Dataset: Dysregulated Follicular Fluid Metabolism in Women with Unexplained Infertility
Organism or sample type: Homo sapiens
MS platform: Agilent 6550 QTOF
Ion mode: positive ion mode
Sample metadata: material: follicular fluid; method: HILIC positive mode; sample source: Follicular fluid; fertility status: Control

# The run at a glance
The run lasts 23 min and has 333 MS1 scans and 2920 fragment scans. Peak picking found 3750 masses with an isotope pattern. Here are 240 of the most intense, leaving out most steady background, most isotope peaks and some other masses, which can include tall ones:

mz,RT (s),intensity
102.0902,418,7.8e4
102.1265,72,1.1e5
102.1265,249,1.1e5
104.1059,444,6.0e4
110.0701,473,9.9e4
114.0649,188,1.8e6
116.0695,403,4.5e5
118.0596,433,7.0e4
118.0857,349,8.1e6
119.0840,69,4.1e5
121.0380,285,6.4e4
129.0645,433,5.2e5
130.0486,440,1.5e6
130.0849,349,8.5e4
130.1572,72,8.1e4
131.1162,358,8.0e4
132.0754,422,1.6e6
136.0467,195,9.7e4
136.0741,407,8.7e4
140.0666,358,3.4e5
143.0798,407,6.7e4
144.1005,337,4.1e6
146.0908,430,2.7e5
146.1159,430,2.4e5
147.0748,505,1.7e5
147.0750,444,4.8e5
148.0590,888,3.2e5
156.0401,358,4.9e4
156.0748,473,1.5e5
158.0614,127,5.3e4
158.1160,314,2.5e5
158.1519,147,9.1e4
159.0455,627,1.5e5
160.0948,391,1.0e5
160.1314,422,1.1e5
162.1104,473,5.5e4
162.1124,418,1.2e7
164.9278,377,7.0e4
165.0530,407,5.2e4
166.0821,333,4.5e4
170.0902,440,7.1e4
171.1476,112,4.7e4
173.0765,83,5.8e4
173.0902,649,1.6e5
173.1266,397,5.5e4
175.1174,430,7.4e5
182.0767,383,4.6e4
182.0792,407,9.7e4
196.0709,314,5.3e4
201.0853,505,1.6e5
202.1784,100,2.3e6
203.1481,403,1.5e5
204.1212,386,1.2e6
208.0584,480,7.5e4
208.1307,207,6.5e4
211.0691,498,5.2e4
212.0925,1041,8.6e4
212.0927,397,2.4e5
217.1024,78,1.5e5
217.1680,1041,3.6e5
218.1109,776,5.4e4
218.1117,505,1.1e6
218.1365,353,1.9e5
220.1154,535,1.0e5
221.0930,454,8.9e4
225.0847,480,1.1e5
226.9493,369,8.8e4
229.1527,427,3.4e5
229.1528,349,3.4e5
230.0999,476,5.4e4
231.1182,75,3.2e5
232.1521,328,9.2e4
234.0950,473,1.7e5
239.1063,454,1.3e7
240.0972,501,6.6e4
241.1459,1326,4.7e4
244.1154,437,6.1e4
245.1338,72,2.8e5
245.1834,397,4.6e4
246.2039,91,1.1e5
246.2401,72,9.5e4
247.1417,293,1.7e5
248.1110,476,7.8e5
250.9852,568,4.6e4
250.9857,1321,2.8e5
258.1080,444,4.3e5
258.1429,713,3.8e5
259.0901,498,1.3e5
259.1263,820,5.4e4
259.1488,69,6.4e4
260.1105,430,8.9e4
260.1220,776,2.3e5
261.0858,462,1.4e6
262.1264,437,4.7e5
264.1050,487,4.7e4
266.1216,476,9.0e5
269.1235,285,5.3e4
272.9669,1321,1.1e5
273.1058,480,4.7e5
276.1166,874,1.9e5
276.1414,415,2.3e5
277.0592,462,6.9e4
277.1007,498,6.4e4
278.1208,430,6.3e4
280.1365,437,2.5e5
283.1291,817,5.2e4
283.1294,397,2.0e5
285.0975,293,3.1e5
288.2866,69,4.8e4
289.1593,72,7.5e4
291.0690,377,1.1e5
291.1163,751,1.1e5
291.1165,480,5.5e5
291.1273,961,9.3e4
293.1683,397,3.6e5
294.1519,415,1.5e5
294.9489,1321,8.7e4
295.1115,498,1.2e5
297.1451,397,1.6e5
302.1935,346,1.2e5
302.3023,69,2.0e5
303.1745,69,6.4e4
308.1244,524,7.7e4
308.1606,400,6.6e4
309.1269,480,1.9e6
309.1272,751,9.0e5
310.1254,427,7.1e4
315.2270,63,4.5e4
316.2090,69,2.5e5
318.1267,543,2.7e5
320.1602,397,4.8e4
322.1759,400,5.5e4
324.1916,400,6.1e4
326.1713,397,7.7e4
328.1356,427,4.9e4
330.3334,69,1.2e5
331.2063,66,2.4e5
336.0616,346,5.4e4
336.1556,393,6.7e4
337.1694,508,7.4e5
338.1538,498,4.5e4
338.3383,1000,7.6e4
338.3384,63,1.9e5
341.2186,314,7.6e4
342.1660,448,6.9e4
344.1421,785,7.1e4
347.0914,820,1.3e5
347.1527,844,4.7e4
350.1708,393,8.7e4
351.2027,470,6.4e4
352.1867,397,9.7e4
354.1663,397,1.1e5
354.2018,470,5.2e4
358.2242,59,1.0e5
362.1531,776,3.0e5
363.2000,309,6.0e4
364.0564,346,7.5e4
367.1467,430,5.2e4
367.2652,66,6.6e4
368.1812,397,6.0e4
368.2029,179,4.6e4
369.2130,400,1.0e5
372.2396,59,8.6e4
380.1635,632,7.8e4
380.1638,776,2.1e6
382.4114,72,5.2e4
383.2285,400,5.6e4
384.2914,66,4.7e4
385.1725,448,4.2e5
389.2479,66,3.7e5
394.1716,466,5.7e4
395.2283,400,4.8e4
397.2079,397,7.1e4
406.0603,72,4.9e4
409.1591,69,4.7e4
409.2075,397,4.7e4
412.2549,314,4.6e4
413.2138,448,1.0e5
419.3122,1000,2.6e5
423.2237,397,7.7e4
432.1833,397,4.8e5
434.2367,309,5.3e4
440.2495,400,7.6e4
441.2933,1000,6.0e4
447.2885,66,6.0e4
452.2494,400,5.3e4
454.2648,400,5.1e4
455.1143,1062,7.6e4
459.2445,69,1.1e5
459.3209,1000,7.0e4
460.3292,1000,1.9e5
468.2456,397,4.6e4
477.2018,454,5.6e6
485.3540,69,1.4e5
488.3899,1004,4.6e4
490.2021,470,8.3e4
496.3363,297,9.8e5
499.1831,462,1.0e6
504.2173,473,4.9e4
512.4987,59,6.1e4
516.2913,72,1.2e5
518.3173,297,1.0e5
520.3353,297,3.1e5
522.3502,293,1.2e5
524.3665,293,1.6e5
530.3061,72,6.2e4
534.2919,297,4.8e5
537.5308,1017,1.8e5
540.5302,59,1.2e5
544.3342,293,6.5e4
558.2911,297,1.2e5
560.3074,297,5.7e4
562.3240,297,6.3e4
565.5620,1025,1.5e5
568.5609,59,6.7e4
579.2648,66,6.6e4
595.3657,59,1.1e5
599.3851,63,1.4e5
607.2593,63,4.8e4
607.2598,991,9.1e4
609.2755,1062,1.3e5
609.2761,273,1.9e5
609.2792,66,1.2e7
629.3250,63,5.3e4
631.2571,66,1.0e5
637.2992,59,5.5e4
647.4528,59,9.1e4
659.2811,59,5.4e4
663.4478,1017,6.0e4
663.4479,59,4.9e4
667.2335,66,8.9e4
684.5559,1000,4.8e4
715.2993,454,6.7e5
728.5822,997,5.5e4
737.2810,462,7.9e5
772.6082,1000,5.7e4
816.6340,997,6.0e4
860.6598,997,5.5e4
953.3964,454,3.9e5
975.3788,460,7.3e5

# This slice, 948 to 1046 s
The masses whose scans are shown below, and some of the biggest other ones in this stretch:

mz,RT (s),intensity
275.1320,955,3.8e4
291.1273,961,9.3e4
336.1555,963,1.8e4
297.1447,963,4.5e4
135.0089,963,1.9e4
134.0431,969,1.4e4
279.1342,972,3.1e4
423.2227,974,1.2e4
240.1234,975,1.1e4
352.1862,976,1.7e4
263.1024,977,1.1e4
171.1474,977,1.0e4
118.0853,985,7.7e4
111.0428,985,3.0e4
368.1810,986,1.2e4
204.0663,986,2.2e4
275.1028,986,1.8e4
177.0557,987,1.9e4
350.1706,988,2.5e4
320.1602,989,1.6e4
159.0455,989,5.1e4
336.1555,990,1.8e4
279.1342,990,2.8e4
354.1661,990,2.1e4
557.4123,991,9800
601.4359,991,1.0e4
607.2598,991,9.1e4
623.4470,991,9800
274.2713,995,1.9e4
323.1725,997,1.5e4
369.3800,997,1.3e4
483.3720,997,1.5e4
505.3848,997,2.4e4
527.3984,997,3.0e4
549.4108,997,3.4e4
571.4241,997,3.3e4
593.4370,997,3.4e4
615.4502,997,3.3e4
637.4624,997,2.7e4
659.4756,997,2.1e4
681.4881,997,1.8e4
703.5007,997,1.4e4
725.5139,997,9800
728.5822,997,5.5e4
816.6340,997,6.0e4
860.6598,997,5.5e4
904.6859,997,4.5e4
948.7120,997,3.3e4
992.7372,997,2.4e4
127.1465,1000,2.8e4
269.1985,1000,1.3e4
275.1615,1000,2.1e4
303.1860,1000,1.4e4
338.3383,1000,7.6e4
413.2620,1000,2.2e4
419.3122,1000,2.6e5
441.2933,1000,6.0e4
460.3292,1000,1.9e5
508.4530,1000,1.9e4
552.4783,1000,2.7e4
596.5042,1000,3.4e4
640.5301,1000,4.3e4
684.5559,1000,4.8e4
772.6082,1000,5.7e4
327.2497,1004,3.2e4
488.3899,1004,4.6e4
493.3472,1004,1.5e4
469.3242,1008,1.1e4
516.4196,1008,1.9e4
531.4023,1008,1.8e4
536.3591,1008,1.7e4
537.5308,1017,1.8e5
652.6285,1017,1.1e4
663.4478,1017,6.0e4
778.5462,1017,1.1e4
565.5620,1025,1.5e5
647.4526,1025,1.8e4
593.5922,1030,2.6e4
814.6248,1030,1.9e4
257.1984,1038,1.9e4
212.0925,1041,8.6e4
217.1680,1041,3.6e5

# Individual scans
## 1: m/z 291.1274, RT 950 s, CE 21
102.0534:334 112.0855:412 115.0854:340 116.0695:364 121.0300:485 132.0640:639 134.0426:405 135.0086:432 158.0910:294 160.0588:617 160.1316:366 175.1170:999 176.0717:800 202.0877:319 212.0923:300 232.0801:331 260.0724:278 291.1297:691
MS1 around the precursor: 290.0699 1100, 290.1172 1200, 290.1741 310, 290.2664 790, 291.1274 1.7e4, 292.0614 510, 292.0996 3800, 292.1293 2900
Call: By mass alone: 158.0910 C6H12N3O2+, 132.0640 C5H10NO3+, 116.0695 C5H10NO2+, 115.0854 C5H11N2O+, 112.0855 C5H10N3+, 102.0534 C4H8NO2+. No confident formula. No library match.

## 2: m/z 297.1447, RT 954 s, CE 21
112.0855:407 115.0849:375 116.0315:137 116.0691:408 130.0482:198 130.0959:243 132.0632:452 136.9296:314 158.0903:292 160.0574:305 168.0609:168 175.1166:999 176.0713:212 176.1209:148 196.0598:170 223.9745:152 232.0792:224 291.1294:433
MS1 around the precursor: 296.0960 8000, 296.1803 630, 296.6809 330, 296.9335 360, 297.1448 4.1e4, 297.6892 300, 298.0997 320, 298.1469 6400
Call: By mass alone: 130.0959 C5H12N3O+, 130.0482 C5H8NO3+, 116.0691 C5H10NO2+, 115.0849 C5H11N2O+, 112.0855 C5H10N3+. No confident formula. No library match.

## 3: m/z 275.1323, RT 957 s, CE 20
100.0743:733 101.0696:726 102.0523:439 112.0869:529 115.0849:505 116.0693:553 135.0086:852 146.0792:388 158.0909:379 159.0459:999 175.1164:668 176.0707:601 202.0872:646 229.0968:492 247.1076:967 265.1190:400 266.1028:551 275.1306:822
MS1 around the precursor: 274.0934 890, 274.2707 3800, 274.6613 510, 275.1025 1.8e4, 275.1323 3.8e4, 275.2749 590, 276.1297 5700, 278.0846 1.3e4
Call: By mass alone: 158.0909 C6H12N3O2+, 146.0792 C6H12NO3+, 116.0693 C5H10NO2+, 115.0849 C5H11N2O+, 101.0696 C4H9N2O+. No confident formula. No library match.

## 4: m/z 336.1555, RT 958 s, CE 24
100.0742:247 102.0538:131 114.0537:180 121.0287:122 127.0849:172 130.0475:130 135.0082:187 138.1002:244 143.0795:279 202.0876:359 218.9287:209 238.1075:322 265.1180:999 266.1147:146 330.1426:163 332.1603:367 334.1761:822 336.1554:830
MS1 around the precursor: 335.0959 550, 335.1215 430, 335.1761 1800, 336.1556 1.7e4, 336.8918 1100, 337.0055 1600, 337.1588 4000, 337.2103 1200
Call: By mass alone: 143.0795 C6H11N2O2+, 114.0537 C5H8NO2+, 102.0538 C4H8NO2+. No confident formula. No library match.

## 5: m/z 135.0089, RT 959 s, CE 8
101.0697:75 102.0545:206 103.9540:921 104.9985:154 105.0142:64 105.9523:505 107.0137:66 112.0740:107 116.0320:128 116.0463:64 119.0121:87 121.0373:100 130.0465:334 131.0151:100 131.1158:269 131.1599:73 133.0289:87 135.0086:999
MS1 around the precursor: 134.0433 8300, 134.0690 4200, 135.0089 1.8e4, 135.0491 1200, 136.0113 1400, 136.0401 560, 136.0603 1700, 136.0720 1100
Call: Neutral losses: CH2O to 104.9985. No confident formula. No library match.

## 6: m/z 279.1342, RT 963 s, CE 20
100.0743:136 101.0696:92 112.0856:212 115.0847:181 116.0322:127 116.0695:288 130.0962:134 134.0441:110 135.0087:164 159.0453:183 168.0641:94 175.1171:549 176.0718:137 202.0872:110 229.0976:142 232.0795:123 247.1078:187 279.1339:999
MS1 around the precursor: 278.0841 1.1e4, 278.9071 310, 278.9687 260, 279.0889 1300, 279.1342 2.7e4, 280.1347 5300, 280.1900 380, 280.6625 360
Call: Neutral losses: CH4O to 247.1078. By mass alone: 116.0695 C5H10NO2+, 115.0847 C5H11N2O+, 112.0856 C5H10N3+, 101.0696 C4H9N2O+. No confident formula. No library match.

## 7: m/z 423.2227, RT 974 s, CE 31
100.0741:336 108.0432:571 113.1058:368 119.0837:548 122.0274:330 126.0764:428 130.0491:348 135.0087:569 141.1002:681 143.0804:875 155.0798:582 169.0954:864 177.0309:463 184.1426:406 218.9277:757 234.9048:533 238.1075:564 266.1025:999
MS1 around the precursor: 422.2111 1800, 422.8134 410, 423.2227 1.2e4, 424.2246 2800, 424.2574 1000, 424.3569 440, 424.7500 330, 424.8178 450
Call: By mass alone: 143.0804 C6H11N2O2+, 130.0491 C5H8NO3+, 119.0837 C9H11+, 113.1058 C6H13N2+. No confident formula. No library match.

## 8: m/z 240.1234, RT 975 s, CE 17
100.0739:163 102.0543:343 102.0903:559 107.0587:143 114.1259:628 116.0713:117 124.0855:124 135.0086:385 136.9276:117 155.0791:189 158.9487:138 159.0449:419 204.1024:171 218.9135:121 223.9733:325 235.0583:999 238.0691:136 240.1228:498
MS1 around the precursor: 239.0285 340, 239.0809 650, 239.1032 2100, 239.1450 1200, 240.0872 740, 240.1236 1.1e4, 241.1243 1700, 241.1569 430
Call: Neutral losses: 2 H2O to 204.1024. By mass alone: 124.0855 C6H10N3+, 114.1259 C7H16N+, 107.0587 C6H7N2+, 102.0543 C4H8NO2+. No confident formula. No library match.

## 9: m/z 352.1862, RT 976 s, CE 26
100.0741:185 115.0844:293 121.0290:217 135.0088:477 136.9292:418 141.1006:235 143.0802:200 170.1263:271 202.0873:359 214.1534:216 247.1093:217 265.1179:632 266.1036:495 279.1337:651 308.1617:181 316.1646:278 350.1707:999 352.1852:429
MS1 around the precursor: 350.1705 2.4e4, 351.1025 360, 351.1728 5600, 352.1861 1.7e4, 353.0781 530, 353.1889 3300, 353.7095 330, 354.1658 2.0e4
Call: Neutral losses: 2 H2O to 316.1646. By mass alone: 143.0802 C6H11N2O2+. No confident formula. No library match.

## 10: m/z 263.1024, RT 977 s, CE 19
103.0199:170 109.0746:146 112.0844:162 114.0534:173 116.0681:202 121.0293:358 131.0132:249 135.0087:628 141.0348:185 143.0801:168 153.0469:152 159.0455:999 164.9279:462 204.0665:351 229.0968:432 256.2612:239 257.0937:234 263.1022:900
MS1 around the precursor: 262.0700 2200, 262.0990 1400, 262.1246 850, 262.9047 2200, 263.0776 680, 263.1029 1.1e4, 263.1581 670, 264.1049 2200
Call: By mass alone: 143.0801 C6H11N2O2+, 114.0534 C5H8NO2+, 109.0746 C6H9N2+. No confident formula. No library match.

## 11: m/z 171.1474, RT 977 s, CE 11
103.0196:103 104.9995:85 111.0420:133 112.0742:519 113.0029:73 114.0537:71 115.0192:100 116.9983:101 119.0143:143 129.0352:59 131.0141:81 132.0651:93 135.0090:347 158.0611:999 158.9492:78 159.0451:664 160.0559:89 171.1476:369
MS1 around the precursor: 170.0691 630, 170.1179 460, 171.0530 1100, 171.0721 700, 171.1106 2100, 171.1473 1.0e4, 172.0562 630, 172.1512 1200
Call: Neutral losses: C3H9N to 112.0742. No confident formula. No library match.

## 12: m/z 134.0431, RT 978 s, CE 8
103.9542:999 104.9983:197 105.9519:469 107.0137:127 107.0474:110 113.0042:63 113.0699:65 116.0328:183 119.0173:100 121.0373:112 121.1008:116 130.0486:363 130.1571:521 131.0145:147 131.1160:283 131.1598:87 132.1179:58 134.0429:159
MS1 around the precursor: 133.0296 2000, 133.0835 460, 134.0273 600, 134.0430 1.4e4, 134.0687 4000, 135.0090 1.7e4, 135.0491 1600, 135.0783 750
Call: Neutral losses: H2O to 116.0328. By mass alone: 116.0328 C4H6NO3+. No confident formula. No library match.

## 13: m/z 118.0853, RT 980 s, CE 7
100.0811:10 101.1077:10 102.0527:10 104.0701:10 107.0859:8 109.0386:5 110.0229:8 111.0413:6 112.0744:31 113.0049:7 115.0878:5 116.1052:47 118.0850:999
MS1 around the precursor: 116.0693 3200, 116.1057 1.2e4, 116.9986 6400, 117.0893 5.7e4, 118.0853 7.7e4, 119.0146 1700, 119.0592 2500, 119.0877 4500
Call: The ion is C5H12NO2+.

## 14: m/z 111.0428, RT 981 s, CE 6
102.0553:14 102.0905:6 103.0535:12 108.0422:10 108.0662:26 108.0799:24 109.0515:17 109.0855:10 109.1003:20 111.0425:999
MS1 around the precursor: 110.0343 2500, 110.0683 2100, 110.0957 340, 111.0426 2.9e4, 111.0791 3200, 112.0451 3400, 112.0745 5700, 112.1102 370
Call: Tentative composition C6H7O2+. May be an in-source fragment.

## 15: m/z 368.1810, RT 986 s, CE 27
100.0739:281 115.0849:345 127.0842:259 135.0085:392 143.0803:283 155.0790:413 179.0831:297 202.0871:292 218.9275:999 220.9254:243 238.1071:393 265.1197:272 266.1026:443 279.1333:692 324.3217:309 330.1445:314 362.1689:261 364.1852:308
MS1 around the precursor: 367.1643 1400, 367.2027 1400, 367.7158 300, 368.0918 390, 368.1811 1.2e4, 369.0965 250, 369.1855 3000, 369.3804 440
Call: By mass alone: 143.0803 C6H11N2O2+, 115.0849 C5H11N2O+. No confident formula. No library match.

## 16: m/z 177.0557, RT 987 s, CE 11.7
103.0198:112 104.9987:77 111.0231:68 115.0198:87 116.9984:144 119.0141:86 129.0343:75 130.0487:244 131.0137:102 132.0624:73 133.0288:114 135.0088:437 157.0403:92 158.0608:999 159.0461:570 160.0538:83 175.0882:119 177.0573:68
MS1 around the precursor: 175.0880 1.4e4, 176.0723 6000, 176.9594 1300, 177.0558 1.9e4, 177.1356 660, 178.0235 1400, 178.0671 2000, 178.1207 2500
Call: Likely aluminium adduct ion: AlC5H12NO4+. This scan alone may not settle the call.

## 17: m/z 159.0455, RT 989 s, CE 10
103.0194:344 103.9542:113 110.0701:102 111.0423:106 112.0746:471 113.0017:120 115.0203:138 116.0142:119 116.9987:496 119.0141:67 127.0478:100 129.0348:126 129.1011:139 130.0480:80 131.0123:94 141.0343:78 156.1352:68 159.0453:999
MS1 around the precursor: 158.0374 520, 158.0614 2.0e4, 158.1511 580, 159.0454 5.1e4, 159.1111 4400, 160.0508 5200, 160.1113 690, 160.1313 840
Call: Neutral losses: H2O to 141.0343, CH2O to 129.0348, C3H6 to 116.9987, CH4S to 111.0423. By mass alone: 110.0701 C5H8N3+. Commonly read as 110.0701 (histidine immonium), though other structures fit. No confident formula. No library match.

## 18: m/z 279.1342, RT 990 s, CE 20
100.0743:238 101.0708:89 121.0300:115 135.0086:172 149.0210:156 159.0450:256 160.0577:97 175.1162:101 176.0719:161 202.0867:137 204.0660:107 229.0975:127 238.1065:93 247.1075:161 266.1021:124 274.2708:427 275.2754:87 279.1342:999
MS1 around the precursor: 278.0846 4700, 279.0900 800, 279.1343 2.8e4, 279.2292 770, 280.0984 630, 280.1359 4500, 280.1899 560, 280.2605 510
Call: Neutral losses: CH4O to 247.1075. By mass alone: 101.0708 C4H9N2O+. No confident formula. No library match.

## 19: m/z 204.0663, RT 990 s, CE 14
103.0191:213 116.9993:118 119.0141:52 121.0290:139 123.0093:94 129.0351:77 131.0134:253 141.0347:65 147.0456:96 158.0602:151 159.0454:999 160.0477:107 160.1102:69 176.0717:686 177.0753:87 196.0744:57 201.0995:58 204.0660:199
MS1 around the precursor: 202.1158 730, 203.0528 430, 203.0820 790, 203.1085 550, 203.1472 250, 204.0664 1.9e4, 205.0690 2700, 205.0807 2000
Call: Neutral losses: CO to 176.0717, CH3NO to 159.0454, CH2O2 to 158.0602. Ranked ion formulas (unconfirmed): C8H14NO3S+, score 0.31. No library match.

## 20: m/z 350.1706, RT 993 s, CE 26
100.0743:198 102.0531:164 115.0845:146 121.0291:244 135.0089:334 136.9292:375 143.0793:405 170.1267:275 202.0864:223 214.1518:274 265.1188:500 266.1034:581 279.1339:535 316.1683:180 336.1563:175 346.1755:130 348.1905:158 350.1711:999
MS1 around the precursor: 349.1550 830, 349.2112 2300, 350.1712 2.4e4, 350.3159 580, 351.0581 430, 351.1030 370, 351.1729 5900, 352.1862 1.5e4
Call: By mass alone: 170.1267 C8H16N3O+. No confident formula. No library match.

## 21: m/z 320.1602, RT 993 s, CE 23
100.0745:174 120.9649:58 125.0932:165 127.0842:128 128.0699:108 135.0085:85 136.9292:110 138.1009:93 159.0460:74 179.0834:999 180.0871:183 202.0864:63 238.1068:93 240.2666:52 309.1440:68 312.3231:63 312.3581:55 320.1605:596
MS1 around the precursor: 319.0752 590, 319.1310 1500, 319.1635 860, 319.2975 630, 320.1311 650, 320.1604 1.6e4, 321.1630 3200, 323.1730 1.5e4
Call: By mass alone: 138.1009 C7H12N3+, 128.0699 C6H10NO2+. No confident formula. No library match.

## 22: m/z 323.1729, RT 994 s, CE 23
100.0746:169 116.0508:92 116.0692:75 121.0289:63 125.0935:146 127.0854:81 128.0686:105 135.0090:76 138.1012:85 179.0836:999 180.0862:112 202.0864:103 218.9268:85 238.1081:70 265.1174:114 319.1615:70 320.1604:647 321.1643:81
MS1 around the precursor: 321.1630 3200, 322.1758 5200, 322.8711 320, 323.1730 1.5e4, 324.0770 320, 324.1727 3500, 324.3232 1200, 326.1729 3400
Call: By mass alone: 138.1012 C7H12N3+, 116.0692 C5H10NO2+. No confident formula. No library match.

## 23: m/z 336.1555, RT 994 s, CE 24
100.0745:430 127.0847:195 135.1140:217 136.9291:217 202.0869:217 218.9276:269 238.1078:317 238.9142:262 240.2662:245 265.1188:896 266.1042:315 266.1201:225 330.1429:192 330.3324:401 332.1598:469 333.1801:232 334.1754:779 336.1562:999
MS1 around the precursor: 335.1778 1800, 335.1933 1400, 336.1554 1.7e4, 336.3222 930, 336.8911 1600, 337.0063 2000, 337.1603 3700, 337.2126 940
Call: No confident formula. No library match.

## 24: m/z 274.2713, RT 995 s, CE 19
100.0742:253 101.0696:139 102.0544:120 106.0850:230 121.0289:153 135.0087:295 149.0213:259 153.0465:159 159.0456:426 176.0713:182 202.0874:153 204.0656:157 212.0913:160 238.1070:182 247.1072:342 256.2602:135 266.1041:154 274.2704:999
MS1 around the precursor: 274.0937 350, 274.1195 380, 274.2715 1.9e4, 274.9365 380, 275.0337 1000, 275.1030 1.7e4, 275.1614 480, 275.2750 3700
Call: Tentative composition C16H36NO2+. This scan alone may not settle the call. Much of the strong signal is not assigned to this ion.

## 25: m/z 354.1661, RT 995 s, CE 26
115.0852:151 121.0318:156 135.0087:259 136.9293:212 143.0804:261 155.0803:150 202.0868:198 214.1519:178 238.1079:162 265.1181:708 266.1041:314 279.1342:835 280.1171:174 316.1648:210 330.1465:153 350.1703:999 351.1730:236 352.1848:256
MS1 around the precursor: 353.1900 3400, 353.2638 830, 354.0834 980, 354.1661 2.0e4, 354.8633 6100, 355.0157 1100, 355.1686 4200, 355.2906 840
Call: Neutral losses: C2H5NO2 to 279.1342. By mass alone: 143.0804 C6H11N2O2+, 115.0852 C5H11N2O+. No confident formula. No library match.

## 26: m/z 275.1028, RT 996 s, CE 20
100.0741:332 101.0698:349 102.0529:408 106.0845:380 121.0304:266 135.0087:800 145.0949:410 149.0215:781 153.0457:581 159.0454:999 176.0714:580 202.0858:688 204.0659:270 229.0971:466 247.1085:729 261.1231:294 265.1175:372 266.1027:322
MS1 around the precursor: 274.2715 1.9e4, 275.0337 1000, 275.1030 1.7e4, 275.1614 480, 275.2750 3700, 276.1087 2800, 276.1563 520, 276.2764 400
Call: Neutral losses: CO to 247.1085, CH2O2 to 229.0971. By mass alone: 106.0845 C4H12NO2+, 101.0698 C4H9N2O+. No confident formula. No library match.

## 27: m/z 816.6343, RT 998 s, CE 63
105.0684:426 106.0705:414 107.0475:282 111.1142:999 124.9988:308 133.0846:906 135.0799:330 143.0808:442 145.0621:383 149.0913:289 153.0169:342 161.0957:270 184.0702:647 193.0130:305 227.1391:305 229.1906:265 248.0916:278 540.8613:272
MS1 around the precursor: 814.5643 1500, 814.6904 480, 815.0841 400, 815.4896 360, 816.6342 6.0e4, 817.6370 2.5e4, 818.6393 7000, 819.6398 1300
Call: By mass alone: 135.0799 C9H11O+, 105.0684 C8H9+. No confident formula. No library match.

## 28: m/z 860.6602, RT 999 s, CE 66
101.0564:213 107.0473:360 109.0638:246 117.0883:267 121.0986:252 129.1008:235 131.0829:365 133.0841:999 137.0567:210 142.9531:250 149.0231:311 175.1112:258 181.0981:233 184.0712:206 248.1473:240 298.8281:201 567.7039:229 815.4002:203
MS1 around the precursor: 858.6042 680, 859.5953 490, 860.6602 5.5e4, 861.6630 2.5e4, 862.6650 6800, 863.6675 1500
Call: No confident formula. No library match.

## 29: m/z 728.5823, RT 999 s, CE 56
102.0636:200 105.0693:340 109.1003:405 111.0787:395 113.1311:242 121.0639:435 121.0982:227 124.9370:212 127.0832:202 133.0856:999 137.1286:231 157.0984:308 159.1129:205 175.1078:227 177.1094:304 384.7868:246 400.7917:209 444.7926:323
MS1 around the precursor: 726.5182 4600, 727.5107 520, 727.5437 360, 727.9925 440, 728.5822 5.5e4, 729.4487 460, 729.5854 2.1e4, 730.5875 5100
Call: Tentative composition C38H82NO11+. Much of the strong signal is not assigned to this ion.

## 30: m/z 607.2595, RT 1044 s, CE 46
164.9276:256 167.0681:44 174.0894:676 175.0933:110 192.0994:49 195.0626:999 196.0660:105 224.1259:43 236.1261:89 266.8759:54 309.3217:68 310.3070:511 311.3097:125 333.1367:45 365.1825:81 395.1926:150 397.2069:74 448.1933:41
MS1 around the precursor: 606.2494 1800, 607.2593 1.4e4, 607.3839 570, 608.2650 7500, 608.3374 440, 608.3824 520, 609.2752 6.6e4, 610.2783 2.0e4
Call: Ion C33H39N2O9+, likely [M+H]+ of C33H38N2O9; structure open.
Possible structures for C33H38N2O9 [M+H]+ (probability): 0.29 COC(=O)C1C2CC3c4[nH]c5cc(OC)ccc5c4CCN3CC2=CC(OC(=O)c2cc(OC)c(OC)c(OC)c2)C1OC | 0.71 something else
Assigned peaks: 167.0681 C9H11O3+ | 174.0894 C11H12NO+ | 192.0994 C11H14NO2+ | 195.0626 C10H11O4+ | 224.1259 C12H18NO3+ | 236.1261 C13H18NO3+ | 333.1367 C24H17N2+ | 365.1825 C22H25N2O3+ | 395.1926 C23H27N2O4+ | 448.1933 C23H30NO8+

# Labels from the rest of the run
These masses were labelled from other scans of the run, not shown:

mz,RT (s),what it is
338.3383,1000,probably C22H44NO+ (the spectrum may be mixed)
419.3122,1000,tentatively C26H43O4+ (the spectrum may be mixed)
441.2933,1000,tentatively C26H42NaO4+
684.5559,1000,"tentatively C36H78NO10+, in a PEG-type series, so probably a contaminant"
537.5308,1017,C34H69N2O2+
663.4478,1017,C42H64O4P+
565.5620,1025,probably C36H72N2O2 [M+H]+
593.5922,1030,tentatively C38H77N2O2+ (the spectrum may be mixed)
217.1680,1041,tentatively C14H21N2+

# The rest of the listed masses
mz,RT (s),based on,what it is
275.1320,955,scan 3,unassigned
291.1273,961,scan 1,unassigned
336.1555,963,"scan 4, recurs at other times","unassigned (perhaps background, or a peak's tail)"
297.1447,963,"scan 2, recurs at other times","unassigned (perhaps background, or a peak's tail)"
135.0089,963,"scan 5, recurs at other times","unassigned (perhaps background, or a peak's tail)"
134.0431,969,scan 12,unassigned
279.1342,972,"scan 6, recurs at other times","unassigned (perhaps background, or a peak's tail)"
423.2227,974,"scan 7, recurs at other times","unassigned (perhaps background, or a peak's tail)"
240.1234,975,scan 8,unassigned
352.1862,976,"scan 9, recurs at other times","unassigned (perhaps background, or a peak's tail)"
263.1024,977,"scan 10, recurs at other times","unassigned (perhaps background, or a peak's tail)"
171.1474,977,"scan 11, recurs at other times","unassigned (perhaps background, or a peak's tail)"
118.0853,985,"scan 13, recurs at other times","probably C5H12NO2+ (perhaps background, or a peak's tail)"
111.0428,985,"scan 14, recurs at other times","tentatively C6H7O2+ (perhaps background, or a peak's tail)"
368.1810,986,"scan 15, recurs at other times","unassigned (perhaps background, or a peak's tail)"
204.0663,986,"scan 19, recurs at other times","unassigned (perhaps background, or a peak's tail)"
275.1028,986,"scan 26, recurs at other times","unassigned (perhaps background, or a peak's tail)"
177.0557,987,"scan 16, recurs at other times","probably an aluminium adduct ion (perhaps background, or a peak's tail)"
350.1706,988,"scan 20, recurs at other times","unassigned (perhaps background, or a peak's tail)"
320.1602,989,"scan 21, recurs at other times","unassigned (perhaps background, or a peak's tail)"
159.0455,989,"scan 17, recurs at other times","unassigned (perhaps background, or a peak's tail)"
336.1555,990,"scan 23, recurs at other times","unassigned (perhaps background, or a peak's tail)"
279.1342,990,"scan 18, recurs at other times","unassigned (perhaps background, or a peak's tail)"
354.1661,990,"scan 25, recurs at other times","unassigned (perhaps background, or a peak's tail)"
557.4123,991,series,"likely an ethoxylated polymer, in a series with steps of C2H4O"
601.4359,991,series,"likely an ethoxylated polymer, in a series with steps of C2H4O"
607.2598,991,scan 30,probably C33H38N2O9 [M+H]+
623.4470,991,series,"likely an ethoxylated polymer, in a series with steps of C2H4O"
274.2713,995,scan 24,tentatively C16H36NO2+ (the spectrum may be mixed)
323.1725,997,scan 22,unassigned
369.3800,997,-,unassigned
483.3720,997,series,"likely an ethoxylated polymer, in a series with steps of C2H4O"
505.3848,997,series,"likely an ethoxylated polymer, in a series with steps of C2H4O"
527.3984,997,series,"likely an ethoxylated polymer, in a series with steps of C2H4O"
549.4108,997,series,"likely an ethoxylated polymer, in a series with steps of C2H4O"
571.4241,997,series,"likely an ethoxylated polymer, in a series with steps of C2H4O"
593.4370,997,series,"likely an ethoxylated polymer, in a series with steps of C2H4O"
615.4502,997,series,"likely an ethoxylated polymer, in a series with steps of C2H4O"
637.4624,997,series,"likely an ethoxylated polymer, in a series with steps of C2H4O"
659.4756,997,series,"likely an ethoxylated polymer, in a series with steps of C2H4O"
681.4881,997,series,"likely an ethoxylated polymer, in a series with steps of C2H4O"
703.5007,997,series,"likely an ethoxylated polymer, in a series with steps of C2H4O"
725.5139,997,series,"likely an ethoxylated polymer, in a series with steps of C2H4O"
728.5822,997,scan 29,"tentatively C38H82NO11+ (the spectrum may be mixed), in a PEG-type series, so probably a contaminant"
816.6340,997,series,"likely an ethoxylated polymer, in a series with steps of C2H4O"
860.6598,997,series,"likely an ethoxylated polymer, in a series with steps of C2H4O"
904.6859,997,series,"likely an ethoxylated polymer, in a series with steps of C2H4O"
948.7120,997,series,"likely an ethoxylated polymer, in a series with steps of C2H4O"
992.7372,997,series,"likely an ethoxylated polymer, in a series with steps of C2H4O"
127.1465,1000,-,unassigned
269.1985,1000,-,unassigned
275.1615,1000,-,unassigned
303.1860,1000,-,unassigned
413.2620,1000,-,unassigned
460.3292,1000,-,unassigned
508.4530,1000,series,"likely an ethoxylated polymer, in a series with steps of C2H4O"
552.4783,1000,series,"likely an ethoxylated polymer, in a series with steps of C2H4O"
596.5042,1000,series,"likely an ethoxylated polymer, in a series with steps of C2H4O"
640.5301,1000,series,"likely an ethoxylated polymer, in a series with steps of C2H4O"
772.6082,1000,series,"likely an ethoxylated polymer, in a series with steps of C2H4O"
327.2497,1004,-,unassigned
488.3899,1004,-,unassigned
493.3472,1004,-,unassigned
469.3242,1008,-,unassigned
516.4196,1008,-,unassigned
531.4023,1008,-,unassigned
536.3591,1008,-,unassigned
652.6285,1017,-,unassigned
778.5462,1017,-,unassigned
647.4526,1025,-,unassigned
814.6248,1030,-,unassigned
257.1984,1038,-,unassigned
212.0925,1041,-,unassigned